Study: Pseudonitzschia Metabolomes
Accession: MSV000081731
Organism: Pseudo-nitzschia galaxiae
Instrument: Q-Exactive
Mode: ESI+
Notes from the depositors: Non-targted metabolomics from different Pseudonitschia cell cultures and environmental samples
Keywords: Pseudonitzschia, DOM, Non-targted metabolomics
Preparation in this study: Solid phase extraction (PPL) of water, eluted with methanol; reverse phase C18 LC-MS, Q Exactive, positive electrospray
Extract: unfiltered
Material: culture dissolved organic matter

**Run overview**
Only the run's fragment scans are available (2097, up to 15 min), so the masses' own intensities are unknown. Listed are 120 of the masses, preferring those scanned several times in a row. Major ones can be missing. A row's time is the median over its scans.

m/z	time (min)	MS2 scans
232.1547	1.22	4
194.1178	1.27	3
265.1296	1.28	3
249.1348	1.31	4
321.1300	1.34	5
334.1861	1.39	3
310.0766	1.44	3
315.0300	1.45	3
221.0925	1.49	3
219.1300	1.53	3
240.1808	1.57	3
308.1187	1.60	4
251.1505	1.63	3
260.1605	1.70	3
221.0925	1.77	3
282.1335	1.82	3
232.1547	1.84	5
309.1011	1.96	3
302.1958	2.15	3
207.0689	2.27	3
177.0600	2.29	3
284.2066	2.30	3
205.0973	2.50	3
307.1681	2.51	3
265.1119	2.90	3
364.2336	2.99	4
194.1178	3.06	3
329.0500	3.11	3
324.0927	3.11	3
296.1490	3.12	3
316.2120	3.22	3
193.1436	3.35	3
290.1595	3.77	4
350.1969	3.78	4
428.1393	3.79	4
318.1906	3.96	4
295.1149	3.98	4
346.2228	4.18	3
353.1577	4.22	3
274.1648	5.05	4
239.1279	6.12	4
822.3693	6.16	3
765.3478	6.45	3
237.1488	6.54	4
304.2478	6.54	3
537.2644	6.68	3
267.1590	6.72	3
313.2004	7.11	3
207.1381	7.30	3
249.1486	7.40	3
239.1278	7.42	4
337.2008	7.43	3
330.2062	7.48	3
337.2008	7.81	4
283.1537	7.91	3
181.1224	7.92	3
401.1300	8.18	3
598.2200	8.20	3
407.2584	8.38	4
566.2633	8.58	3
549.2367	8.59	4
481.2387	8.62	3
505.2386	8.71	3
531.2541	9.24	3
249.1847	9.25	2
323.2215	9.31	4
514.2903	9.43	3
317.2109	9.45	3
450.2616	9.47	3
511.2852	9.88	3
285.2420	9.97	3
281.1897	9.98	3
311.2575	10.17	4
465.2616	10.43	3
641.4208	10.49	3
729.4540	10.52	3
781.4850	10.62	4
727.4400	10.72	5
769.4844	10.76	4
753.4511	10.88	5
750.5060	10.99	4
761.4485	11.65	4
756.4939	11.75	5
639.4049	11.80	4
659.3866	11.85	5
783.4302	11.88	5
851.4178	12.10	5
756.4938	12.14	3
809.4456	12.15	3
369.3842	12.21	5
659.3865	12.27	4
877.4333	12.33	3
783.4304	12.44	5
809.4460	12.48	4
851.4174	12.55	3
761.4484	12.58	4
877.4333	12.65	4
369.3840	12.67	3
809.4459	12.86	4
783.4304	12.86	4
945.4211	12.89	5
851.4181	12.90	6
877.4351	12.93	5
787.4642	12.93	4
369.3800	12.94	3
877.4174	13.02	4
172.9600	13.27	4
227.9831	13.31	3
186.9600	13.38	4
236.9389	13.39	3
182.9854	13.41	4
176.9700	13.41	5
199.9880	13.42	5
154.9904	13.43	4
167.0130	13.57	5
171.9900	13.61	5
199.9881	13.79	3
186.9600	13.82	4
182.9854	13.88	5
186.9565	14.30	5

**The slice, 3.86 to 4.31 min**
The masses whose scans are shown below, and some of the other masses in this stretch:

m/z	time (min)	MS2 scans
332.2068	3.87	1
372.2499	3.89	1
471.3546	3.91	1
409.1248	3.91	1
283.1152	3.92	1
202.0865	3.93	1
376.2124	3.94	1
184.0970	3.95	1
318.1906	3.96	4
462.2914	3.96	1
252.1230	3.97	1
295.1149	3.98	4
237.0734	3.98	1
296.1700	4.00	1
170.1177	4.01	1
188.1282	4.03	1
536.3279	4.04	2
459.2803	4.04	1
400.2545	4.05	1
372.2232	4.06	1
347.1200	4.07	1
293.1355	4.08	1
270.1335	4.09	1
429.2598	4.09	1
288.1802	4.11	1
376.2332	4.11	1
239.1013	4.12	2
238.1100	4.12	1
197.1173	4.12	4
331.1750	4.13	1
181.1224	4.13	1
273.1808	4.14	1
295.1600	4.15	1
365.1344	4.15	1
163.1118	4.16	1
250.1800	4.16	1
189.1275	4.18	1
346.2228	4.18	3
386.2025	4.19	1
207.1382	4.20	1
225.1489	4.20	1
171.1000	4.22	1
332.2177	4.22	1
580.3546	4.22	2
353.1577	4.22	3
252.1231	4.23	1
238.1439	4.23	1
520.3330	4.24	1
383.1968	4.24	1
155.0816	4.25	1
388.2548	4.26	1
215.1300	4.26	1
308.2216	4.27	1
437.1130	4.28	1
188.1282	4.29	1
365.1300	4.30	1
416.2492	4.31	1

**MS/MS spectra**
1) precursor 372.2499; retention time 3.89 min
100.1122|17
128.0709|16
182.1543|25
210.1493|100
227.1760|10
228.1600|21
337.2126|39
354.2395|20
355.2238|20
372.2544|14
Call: Likely formula C18H33N3O5 ([M+H]+, ion C18H34N3O5+). (p = 0.76).
Peak assignments: 100.1122 = C6H14N+; 128.0709 = C6H10NO2+; 182.1543 = C11H20NO+; 210.1493 = C12H20NO2+; 227.1760 = C12H23N2O2+; 228.1600 = C12H22NO3+; 337.2126 = C18H29N2O4+ (loss of H2O + NH3); 354.2395 = C18H32N3O4+ (loss of H2O); 355.2238 = C18H31N2O5+ (loss of NH3)

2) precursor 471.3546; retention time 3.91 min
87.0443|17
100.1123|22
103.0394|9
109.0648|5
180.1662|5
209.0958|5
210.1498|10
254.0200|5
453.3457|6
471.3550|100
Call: Best ion formula, uncertain: C24H47N4O5+. This scan alone may not settle the call. (p = 0.74).
Chance of each structure for C24H46N4O5 [M+H]+: NCCCCCC(=O)NCCCCCC(=O)NCCCCCC(=O)NCCCCCC(=O)O: 0.27; NCCCCCCNC(=O)CCCCC(=O)NCCCCCCNC(=O)CCCCC(=O)O: 0.08; none of these: 0.65
Peak assignments: 87.0443 = C4H7O2+; 100.1123 = C6H14N+; 103.0394 = C4H7O3+; 109.0648 = C7H9O+; 209.0958 = C15H13O+; 210.1498 = C12H20NO2+; 471.3550 = C24H47N4O5+ precursor

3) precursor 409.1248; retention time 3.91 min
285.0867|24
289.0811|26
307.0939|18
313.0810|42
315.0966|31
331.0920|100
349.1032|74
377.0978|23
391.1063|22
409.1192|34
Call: Losses from the precursor: CH4O to 377.0978, C2H4O2 to 349.1032. No confident formula. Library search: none.

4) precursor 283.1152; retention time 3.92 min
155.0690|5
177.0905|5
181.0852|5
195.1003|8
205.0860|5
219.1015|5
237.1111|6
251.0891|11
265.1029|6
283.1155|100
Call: Likely formula C12H20O6 ([M+Na]+, ion C12H20NaO6+). (p = 0.71).
Peak assignments: 155.0690 = C6H12NaO3+; 177.0905 = C11H13O2+; 181.0852 = C10H13O3+; 195.1003 = C9H16NaO3+ (loss of C3H4O3); 205.0860 = C12H13O3+; 251.0891 = C11H16NaO5+ (loss of CH4O); 283.1155 = C12H20NaO6+ precursor

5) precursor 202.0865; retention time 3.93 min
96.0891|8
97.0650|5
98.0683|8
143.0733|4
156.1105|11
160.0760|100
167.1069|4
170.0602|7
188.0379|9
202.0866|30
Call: Composition C12H12NO2+; not identified further. (p = 0.99).
Peak assignments: 97.0650 = C6H9O+; 160.0760 = C10H10NO+ (loss of C2H2O); 170.0602 = C11H8NO+ (loss of CH4O); 202.0866 = C12H12NO2+ precursor

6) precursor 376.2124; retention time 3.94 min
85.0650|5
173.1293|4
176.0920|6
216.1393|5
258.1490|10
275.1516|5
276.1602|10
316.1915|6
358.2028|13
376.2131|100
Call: Composition C21H30NO5+; not identified further. (p = 0.97).
Peak assignments: 85.0650 = C5H9O+; 176.0920 = C7H14NO4+; 216.1393 = C14H18NO+; 258.1490 = C16H20NO2+; 275.1516 = C16H21NO3+•; 276.1602 = C16H22NO3+; 316.1915 = C19H26NO3+ (loss of C2H4O2); 358.2028 = C21H28NO4+ (loss of H2O); 376.2131 = C21H30NO5+ precursor

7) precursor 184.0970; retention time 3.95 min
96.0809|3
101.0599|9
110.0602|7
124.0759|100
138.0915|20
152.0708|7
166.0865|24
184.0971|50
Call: Likely formula C9H13NO3 ([M+H]+, ion C9H14NO3+). (p = 0.90).
Chance of each structure for C9H13NO3 [M+H]+: CC1(C)OC(=O)C2C(=O)NCCC21: 0.07; O=C(O)CC12CCCN1C(=O)CC2 (in silico): 0.04; none of these: 0.89
Peak assignments: 101.0599 = C5H9O2+ (loss of C4H5NO); 110.0602 = C6H8NO+ (loss of C3H6O2); 124.0759 = C7H10NO+ (loss of C2H4O2); 138.0915 = C8H12NO+ (loss of CH2O2); 152.0708 = C8H10NO2+ (loss of CH4O); 166.0865 = C9H12NO2+ (loss of H2O); 184.0971 = C9H14NO3+ precursor

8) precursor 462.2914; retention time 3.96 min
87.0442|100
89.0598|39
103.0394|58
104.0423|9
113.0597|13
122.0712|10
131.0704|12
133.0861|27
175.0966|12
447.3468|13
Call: Likely formula C19H40O11 ([M+NH4]+, ion C19H44NO11+). (p = 0.71).
Chance of each structure for C19H40O11 [M+NH4]+: COC(O)COCCOCCOCCOCCOCCOCCOCCOCCO: 0.18; OCCOCCOCCOCCOCCOCCOCCOCCOCCOCO: 0.05; none of these: 0.77
Peak assignments: 87.0442 = C4H7O2+; 89.0598 = C4H9O2+; 103.0394 = C4H7O3+; 113.0597 = C6H9O2+; 131.0704 = C6H11O3+; 133.0861 = C6H13O3+; 175.0966 = C8H15O4+

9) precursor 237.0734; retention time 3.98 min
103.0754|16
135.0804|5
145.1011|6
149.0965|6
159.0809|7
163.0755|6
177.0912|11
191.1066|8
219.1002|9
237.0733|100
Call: Composition C10H14NaO5+; not identified further. Another ion of the same compound would help confirm this. (p = 0.98).
Peak assignments: 103.0754 = C5H11O2+; 135.0804 = C9H11O+; 163.0755 = C10H11O2+; 237.0733 = C10H14NaO5+ precursor

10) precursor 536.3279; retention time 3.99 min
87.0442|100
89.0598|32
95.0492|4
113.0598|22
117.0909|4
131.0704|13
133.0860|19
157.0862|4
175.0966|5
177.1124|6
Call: Likely formula C22H46O13 ([M+NH4]+, ion C22H50NO13+). (p = 0.84). Likely class: Organooxygen compounds.
Peak assignments: 87.0442 = C4H7O2+; 89.0598 = C4H9O2+; 95.0492 = C6H7O+; 113.0598 = C6H9O2+; 131.0704 = C6H11O3+; 133.0860 = C6H13O3+; 157.0862 = C8H13O3+; 175.0966 = C8H15O4+; 177.1124 = C8H17O4+

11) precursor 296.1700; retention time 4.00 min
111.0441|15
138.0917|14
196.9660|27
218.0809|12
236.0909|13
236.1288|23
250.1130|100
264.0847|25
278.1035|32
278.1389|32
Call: Low-mass fragments fit 138.0917 C8H12NO+. No confident formula. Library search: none.

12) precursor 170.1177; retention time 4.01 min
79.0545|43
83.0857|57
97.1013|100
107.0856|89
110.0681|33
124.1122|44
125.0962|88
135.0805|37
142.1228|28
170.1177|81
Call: Composition C9H16NO2+; not identified further. (p = 1.00).
Peak assignments: 79.0545 = C6H7+ (loss of C3H9NO2); 83.0857 = C6H11+ (loss of C3H5NO2); 97.1013 = C7H13+ (loss of C2H3NO2); 107.0856 = C8H11+ (loss of CH5NO2); 124.1122 = C8H14N+ (loss of CH2O2); 125.0962 = C8H13O+ (loss of CH3NO); 135.0805 = C9H11O+ (loss of H2O + NH3); 142.1228 = C8H16NO+ (loss of CO); 170.1177 = C9H16NO2+ precursor

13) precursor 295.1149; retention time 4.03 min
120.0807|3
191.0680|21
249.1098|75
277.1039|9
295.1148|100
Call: Composition C13H20NaO6+; not identified further. Another ion of the same compound would help confirm this. (p = 0.92).
Peak assignments: 191.0680 = C9H12NaO3+; 249.1098 = C12H18NaO4+ (loss of CH2O2); 277.1039 = C13H18NaO5+ (loss of H2O); 295.1148 = C13H20NaO6+ precursor

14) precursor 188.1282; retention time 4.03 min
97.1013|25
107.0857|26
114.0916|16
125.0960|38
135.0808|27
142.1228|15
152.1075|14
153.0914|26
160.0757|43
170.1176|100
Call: Likely formula C9H17NO3 ([M+H]+, ion C9H18NO3+). (p = 0.94).
Chance of each structure for C9H17NO3 [M+H]+: 9-amino-9-oxononanoic acid, NC(=O)CCCCCCCC(=O)O: 0.52; 8-amino-7-oxononanoic acid, CC(N)C(=O)CCCCCC(=O)O: 0.07; 8-amino-2-methyl-8-oxooctanoic acid, CC(CCCCCC(N)=O)C(=O)O: 0.05; none of these: 0.36
Peak assignments: 97.1013 = C7H13+ (loss of C2H5NO3); 107.0857 = C8H11+; 114.0916 = C6H12NO+ (loss of C3H6O2); 125.0960 = C8H13O+ (loss of CH5NO2); 135.0808 = C9H11O+ (loss of 2 H2O + NH3); 142.1228 = C8H16NO+ (loss of CH2O2); 152.1075 = C9H14NO+ (loss of 2 H2O); 153.0914 = C9H13O2+ (loss of H2O + NH3); 170.1176 = C9H16NO2+ (loss of H2O)

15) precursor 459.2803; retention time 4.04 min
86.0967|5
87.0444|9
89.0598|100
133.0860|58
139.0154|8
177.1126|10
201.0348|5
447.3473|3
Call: Likely decaethylene glycol, OCCOCCOCCOCCOCCOCCOCCOCCOCCOCCO (C20H42O11, [M+H]+). (p = 0.90).
Chance of each structure for C20H42O11 [M+H]+: decaethylene glycol, OCCOCCOCCOCCOCCOCCOCCOCCOCCOCCO: 0.90; none of these: 0.10
Peak assignments: 87.0444 = C4H7O2+; 89.0598 = C4H9O2+ from *CCOCCO; 133.0860 = C6H13O3+ from *CCOCCOCCO; 177.1126 = C8H17O4+ from *CCOCCOCCOCCO

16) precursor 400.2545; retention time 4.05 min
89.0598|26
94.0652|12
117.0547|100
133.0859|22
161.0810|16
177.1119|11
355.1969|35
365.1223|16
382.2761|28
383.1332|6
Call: Losses from the precursor: C2H7N to 355.1969. Low-mass fragments fit 161.0810 C7H13O4+, 133.0859 C6H13O3+, 117.0547 C5H9O3+, 94.0652 C6H8N+, 89.0598 C4H9O2+. Often a marker: 133.0859 (polyethylene glycol unit), 89.0598 (polyethylene glycol unit); isomers are possible. Formula candidates: C17H38NO9+, score 0.44. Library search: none.

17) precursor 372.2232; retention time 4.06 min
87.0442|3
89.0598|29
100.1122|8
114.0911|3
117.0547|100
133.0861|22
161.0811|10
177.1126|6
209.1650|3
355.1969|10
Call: Likely COC(=O)COCCOCCOCCOCCOCCOCCO (C15H30O9, [M+NH4]+). (p = 0.73).
Chance of each structure for C15H30O9 [M+NH4]+: COC(=O)COCCOCCOCCOCCOCCOCCO: 0.73; O=C(O)CCOCCOCCOCCOCCOCCOCCO: 0.05; none of these: 0.22
Peak assignments: 89.0598 = C4H9O2+ from *CCOCCO; 117.0547 = C5H9O3+; 133.0861 = C6H13O3+ from *CCOCCOCCO; 161.0811 = C7H13O4+; 177.1126 = C8H17O4+ from *CCOCCOCCOCCO; 355.1969 = C15H31O9+ (loss of NH3)

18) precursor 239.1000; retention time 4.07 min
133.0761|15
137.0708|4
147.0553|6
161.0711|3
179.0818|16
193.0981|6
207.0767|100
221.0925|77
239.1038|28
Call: Likely formula C11H14N2O4 ([M+H]+, ion C11H15N2O4+). (p = 0.80).
Peak assignments: 133.0761 = C8H9N2+; 147.0553 = C8H7N2O+ (loss of C3H8O3); 179.0818 = C9H11N2O2+ (loss of C2H4O2); 193.0981 = C10H13N2O2+ (loss of CH2O2); 207.0767 = C10H11N2O3+ (loss of CH4O); 221.0925 = C11H13N2O3+ (loss of H2O); 239.1038 = C11H15N2O4+ precursor

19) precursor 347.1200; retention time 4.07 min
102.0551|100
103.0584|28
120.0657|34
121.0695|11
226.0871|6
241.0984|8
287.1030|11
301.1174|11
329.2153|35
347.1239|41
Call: Low-mass fragments fit 120.0657 C4H10NO3+, 102.0551 C4H8NO2+. No confident formula. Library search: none.

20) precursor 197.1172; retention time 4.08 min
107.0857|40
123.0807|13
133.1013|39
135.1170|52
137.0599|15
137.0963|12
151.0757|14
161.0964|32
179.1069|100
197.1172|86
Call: [M+H]+, C11H16O3, CC1(C)CC(O)CC2(C)OC(=O)C=C12, Loliolide [level 2].
Peak assignments: 107.0857 = C8H11+ (loss of C3H6O3); 123.0807 = C8H11O+ (loss of C3H6O2); 133.1013 = C10H13+ (loss of CH2O2 + H2O); 135.1170 = C10H15+ (loss of CH2O3); 137.0599 = C8H9O2+ (loss of C3H8O); 137.0963 = C9H13O+ (loss of C2H4O2); 151.0757 = C9H11O2+ (loss of C2H6O); 161.0964 = C11H13O+ (loss of 2 H2O); 179.1069 = C11H15O2+ (loss of H2O); 197.1172 = C11H17O3+ precursor

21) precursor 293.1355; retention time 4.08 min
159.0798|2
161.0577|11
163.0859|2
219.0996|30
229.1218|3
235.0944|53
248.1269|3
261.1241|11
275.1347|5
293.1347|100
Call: Best ion formula, uncertain: C14H22NaO5+. Another ion of the same compound would help confirm this. (p = 0.51).
Peak assignments: 161.0577 = C8H10NaO2+; 219.0996 = C11H16NaO3+ (loss of C3H6O2); 235.0944 = C11H16NaO4+ (loss of C3H6O); 293.1347 = C14H22NaO5+ precursor

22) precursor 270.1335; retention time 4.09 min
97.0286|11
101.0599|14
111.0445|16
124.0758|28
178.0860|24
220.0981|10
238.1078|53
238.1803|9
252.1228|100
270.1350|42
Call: Likely formula C13H19NO5 ([M+H]+, ion C13H20NO5+). (p = 0.85).
Peak assignments: 97.0286 = C5H5O2+; 101.0599 = C5H9O2+; 111.0445 = C6H7O2+; 124.0758 = C7H10NO+; 178.0860 = C10H12NO2+ (loss of C3H8O3); 238.1078 = C12H16NO4+ (loss of CH4O); 252.1228 = C13H18NO4+ (loss of H2O); 270.1350 = C13H20NO5+ precursor

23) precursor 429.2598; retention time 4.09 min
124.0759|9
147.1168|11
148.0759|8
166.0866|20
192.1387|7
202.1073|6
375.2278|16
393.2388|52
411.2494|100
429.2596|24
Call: Likely formula C21H36N2O7 ([M+H]+, ion C21H37N2O7+). (p = 0.98).
Peak assignments: 124.0759 = C7H10NO+; 147.1168 = C11H15+; 148.0759 = C9H10NO+; 166.0866 = C9H12NO2+; 192.1387 = C12H18NO+; 202.1073 = C9H16NO4+; 375.2278 = C21H31N2O4+ (loss of 3 H2O); 393.2388 = C21H33N2O5+ (loss of 2 H2O); 411.2494 = C21H35N2O6+ (loss of H2O); 429.2596 = C21H37N2O7+ precursor

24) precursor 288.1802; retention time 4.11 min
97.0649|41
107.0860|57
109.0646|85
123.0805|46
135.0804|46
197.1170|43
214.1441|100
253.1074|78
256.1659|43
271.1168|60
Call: Best ion formula, uncertain: C14H26NO5+. (p = 0.58).
Peak assignments: 97.0649 = C6H9O+; 107.0860 = C8H11+; 109.0646 = C7H9O+; 123.0805 = C8H11O+; 135.0804 = C9H11O+; 197.1170 = C11H17O3+ (loss of C3H9NO2); 214.1441 = C11H20NO3+ (loss of C3H6O2)

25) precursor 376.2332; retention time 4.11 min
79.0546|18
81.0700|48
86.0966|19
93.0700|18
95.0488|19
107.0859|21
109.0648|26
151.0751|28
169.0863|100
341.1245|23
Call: Best ion formula, uncertain: C18H34NO7+. (p = 0.67).
Peak assignments: 79.0546 = C6H7+; 81.0700 = C6H9+; 93.0700 = C7H9+; 95.0488 = C6H7O+; 107.0859 = C8H11+; 109.0648 = C7H9O+; 151.0751 = C9H11O2+; 169.0863 = C9H13O3+

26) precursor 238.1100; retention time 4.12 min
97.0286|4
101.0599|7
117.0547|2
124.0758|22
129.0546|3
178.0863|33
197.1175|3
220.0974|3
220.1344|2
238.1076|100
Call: Likely formula C12H15NO4 ([M+H]+, ion C12H16NO4+). (p = 0.81).
Peak assignments: 97.0286 = C5H5O2+; 101.0599 = C5H9O2+; 117.0547 = C5H9O3+; 124.0758 = C7H10NO+; 129.0546 = C6H9O3+; 178.0863 = C10H12NO2+ (loss of C2H4O2); 220.0974 = C12H14NO3+ (loss of H2O); 238.1076 = C12H16NO4+ precursor

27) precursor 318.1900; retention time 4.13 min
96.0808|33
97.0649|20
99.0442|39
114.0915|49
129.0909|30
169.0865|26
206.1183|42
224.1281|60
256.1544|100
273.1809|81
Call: Low-mass fragments fit 169.0865 C9H13O3+, 129.0909 C7H13O2+, 114.0915 C6H12NO+, 99.0442 C5H7O2+, 97.0649 C6H9O+, 96.0808 C6H10N+. No confident formula. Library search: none.

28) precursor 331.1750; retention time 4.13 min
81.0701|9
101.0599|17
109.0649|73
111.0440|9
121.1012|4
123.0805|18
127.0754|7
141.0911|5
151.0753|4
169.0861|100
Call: Best ion formula, uncertain: C16H27O7+. (p = 0.53).
Peak assignments: 81.0701 = C6H9+; 101.0599 = C5H9O2+; 109.0649 = C7H9O+; 111.0440 = C6H7O2+; 123.0805 = C8H11O+; 127.0754 = C7H11O2+; 141.0911 = C8H13O2+; 169.0861 = C9H13O3+

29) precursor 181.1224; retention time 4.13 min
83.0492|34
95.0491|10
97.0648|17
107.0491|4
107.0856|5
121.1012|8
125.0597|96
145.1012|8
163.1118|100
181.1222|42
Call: Likely formula C11H16O2 ([M+H]+, ion C11H17O2+). (p = 0.96).
Chance of each structure for C11H16O2 [M+H]+: 3-methyl-1-(7-oxabicyclo[2.2.1]heptan-2-yl)but-2-en-1-one, CC(C)=CC(=O)C1CC2CCC1O2: 0.10; 2,2-dimethyl-5,6,7,8-tetrahydro-3H-chromen-4-one, CC1(C)CC(=O)C2=C(CCCC2)O1: 0.06; CC(C)=CC(=O)CC1CCCC1=O (in silico): 0.03; none of these: 0.81
Peak assignments: 83.0492 = C5H7O+ (loss of C6H10O); 95.0491 = C6H7O+ (loss of C5H10O); 97.0648 = C6H9O+ (loss of C5H8O); 107.0856 = C8H11+ (loss of C3H6O2); 121.1012 = C9H13+ (loss of C2H4O2); 125.0597 = C7H9O2+ (loss of C4H8); 145.1012 = C11H13+ (loss of 2 H2O); 163.1118 = C11H15O+ (loss of H2O); 181.1222 = C11H17O2+ precursor

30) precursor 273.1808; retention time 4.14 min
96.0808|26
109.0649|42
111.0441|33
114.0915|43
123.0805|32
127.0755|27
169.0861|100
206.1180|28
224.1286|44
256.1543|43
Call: Best ion formula, uncertain: C13H25N2O4+. (p = 0.79).
Peak assignments: 96.0808 = C6H10N+; 109.0649 = C7H9O+; 111.0441 = C6H7O2+; 114.0915 = C6H12NO+; 123.0805 = C8H11O+; 127.0755 = C7H11O2+; 169.0861 = C9H13O3+; 206.1180 = C12H16NO2+; 224.1286 = C12H18NO3+; 256.1543 = C13H22NO4+ (loss of NH3)

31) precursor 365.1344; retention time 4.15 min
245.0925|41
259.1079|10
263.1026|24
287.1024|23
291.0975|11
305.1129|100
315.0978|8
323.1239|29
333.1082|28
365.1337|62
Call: Likely formula C17H20N2O7 ([M+H]+, ion C17H21N2O7+). (p = 0.86).
Peak assignments: 245.0925 = C13H13N2O3+; 259.1079 = C14H15N2O3+; 263.1026 = C13H15N2O4+; 287.1024 = C15H15N2O4+ (loss of C2H6O3); 291.0975 = C14H15N2O5+ (loss of C3H6O2); 305.1129 = C15H17N2O5+ (loss of C2H4O2); 315.0978 = C16H15N2O5+; 323.1239 = C15H19N2O6+ (loss of C2H2O); 333.1082 = C16H17N2O6+ (loss of CH4O); 365.1337 = C17H21N2O7+ precursor

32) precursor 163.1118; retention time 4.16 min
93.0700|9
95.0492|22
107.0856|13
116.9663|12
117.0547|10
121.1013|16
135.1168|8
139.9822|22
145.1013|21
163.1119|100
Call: Elutes with scan 29, and together they fit one molecule, C11H16O2, as [M+H]+ there and [M+H-H2O]+ here. That would make the ion C11H15O+.
Peak assignments: 93.0700 = C7H9+ (loss of C4H6O); 95.0492 = C6H7O+ (loss of C5H8); 107.0856 = C8H11+ (loss of C3H4O); 121.1013 = C9H13+ (loss of C2H2O); 135.1168 = C10H15+ (loss of CO); 145.1013 = C11H13+ (loss of H2O); 163.1119 = C11H15O+ precursor

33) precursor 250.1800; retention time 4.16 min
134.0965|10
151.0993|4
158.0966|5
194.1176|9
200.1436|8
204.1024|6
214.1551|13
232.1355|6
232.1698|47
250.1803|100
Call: Likely formula C15H23NO2 ([M+H]+, ion C15H24NO2+). (p = 0.93).
Peak assignments: 134.0965 = C9H12N+; 194.1176 = C11H16NO2+ (loss of C4H8); 200.1436 = C14H18N+; 232.1698 = C15H22NO+ (loss of H2O); 250.1803 = C15H24NO2+ precursor

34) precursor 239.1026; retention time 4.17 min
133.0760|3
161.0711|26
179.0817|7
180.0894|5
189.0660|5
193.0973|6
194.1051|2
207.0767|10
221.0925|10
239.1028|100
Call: Likely formula C11H14N2O4 ([M+H]+, ion C11H15N2O4+). (p = 0.97).
Chance of each structure for C11H14N2O4 [M+H]+: 3-[5-(3-methoxy-3-oxopropyl)pyrazin-2-yl]propanoic acid, COC(=O)CCc1cnc(CCC(=O)O)cn1: 0.17; none of these: 0.83
Peak assignments: 133.0760 = C8H9N2+; 161.0711 = C9H9N2O+ (loss of C2H6O3); 179.0817 = C9H11N2O2+ (loss of C2H4O2); 180.0894 = C9H12N2O2+•; 189.0660 = C10H9N2O2+; 193.0973 = C10H13N2O2+ (loss of CH2O2); 207.0767 = C10H11N2O3+ (loss of CH4O); 221.0925 = C11H13N2O3+ (loss of H2O); 239.1028 = C11H15N2O4+ precursor

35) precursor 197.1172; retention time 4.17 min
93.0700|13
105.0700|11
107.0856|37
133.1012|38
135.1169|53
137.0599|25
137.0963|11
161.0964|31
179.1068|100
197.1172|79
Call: Putatively Loliolide (C11H16O3, [M+H]+): CC1(C)CC(O)CC2(C)OC(=O)C=C12.
Peak assignments: 93.0700 = C7H9+; 105.0700 = C8H9+ (loss of C3H8O3); 107.0856 = C8H11+ (loss of C3H6O3); 133.1012 = C10H13+ (loss of CH2O2 + H2O); 135.1169 = C10H15+ (loss of CH2O3); 137.0599 = C8H9O2+ (loss of C3H8O); 137.0963 = C9H13O+ (loss of C2H4O2); 161.0964 = C11H13O+ (loss of 2 H2O); 179.1068 = C11H15O2+ (loss of H2O); 197.1172 = C11H17O3+ precursor

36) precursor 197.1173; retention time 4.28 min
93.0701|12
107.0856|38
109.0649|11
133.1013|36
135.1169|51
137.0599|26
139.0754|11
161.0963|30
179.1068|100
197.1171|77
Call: Putatively Loliolide (C11H16O3, [M+H]+): C1=C2C(C)(C)CC(O)CC2(C)OC1=O.
Peak assignments: 93.0701 = C7H9+; 107.0856 = C8H11+ (loss of C3H6O3); 109.0649 = C7H9O+ (loss of C4H8O2); 133.1013 = C10H13+ (loss of CH2O2 + H2O); 135.1169 = C10H15+ (loss of CH2O3); 137.0599 = C8H9O2+ (loss of C3H8O); 161.0963 = C11H13O+ (loss of 2 H2O); 179.1068 = C11H15O2+ (loss of H2O); 197.1171 = C11H17O3+ precursor

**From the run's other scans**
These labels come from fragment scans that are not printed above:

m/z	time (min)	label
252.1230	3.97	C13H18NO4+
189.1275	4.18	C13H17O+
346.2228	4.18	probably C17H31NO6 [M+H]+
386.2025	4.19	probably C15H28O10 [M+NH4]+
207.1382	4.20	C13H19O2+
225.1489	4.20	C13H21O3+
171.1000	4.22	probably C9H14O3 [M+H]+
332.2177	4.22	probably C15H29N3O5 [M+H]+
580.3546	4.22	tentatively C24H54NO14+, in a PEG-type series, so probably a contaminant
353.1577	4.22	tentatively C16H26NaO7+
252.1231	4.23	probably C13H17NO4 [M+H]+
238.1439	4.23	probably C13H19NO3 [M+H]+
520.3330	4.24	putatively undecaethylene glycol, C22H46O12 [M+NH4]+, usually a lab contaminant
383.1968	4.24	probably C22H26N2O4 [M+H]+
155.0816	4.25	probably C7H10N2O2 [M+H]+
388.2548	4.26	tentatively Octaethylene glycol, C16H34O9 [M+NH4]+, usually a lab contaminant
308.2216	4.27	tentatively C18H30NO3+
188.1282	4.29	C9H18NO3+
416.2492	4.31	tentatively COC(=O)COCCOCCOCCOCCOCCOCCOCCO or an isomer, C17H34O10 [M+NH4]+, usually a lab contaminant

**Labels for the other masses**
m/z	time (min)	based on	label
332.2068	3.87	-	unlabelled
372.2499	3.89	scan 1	probably C18H33N3O5 [M+H]+
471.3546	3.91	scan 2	tentatively C24H47N4O5+
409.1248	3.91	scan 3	unlabelled
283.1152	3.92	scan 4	probably C12H20O6 [M+Na]+
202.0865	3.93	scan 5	C12H12NO2+
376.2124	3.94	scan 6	C21H30NO5+
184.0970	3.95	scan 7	probably C9H13NO3 [M+H]+
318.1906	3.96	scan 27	unlabelled
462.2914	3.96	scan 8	probably C19H40O11 [M+NH4]+
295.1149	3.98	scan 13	probably C13H20NaO6+
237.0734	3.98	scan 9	probably C10H14NaO5+
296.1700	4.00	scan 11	unlabelled
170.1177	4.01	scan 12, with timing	probably [M+H-H2O]+ of the molecule that gives 188.1282 (C9H17NO3)
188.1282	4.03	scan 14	probably C9H17NO3 [M+H]+
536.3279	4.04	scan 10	probably C22H46O13 [M+NH4]+, in a PEG-type series, so probably a contaminant
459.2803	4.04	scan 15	likely decaethylene glycol, C20H42O11 [M+H]+, usually a lab contaminant
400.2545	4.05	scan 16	unlabelled
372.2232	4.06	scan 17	likely COC(=O)COCCOCCOCCOCCOCCOCCO, C15H30O9 [M+NH4]+, usually a lab contaminant
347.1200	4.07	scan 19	unlabelled
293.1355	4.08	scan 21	tentatively C14H22NaO5+
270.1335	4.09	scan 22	probably C13H19NO5 [M+H]+
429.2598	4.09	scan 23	probably C21H36N2O7 [M+H]+
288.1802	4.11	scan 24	tentatively C14H26NO5+
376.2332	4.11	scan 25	tentatively C18H34NO7+
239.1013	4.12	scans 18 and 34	probably C11H14N2O4 [M+H]+
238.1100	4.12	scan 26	probably C12H15NO4 [M+H]+
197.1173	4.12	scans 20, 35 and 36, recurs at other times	putatively Loliolide, C11H16O3 [M+H]+ (perhaps background, or a peak's tail)
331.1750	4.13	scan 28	tentatively C16H27O7+
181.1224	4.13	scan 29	probably C11H16O2 [M+H]+
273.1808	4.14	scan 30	tentatively C13H25N2O4+
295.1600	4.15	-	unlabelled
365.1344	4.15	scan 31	probably C17H20N2O7 [M+H]+
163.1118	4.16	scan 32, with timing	probably [M+H-H2O]+ of the molecule that gives 181.1224 (C11H16O2)
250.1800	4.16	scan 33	probably C15H23NO2 [M+H]+
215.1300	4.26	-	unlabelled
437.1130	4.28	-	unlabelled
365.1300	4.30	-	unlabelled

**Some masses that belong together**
- At 4.03 min, 2 masses probably come from one molecule, C9H17NO3: 188.1282 [M+H]+ and 170.1177 [M+H-H2O]+.
- At 4.13 min, 2 masses probably come from one molecule, C11H16O2: 181.1224 [M+H]+ and 163.1118 [M+H-H2O]+.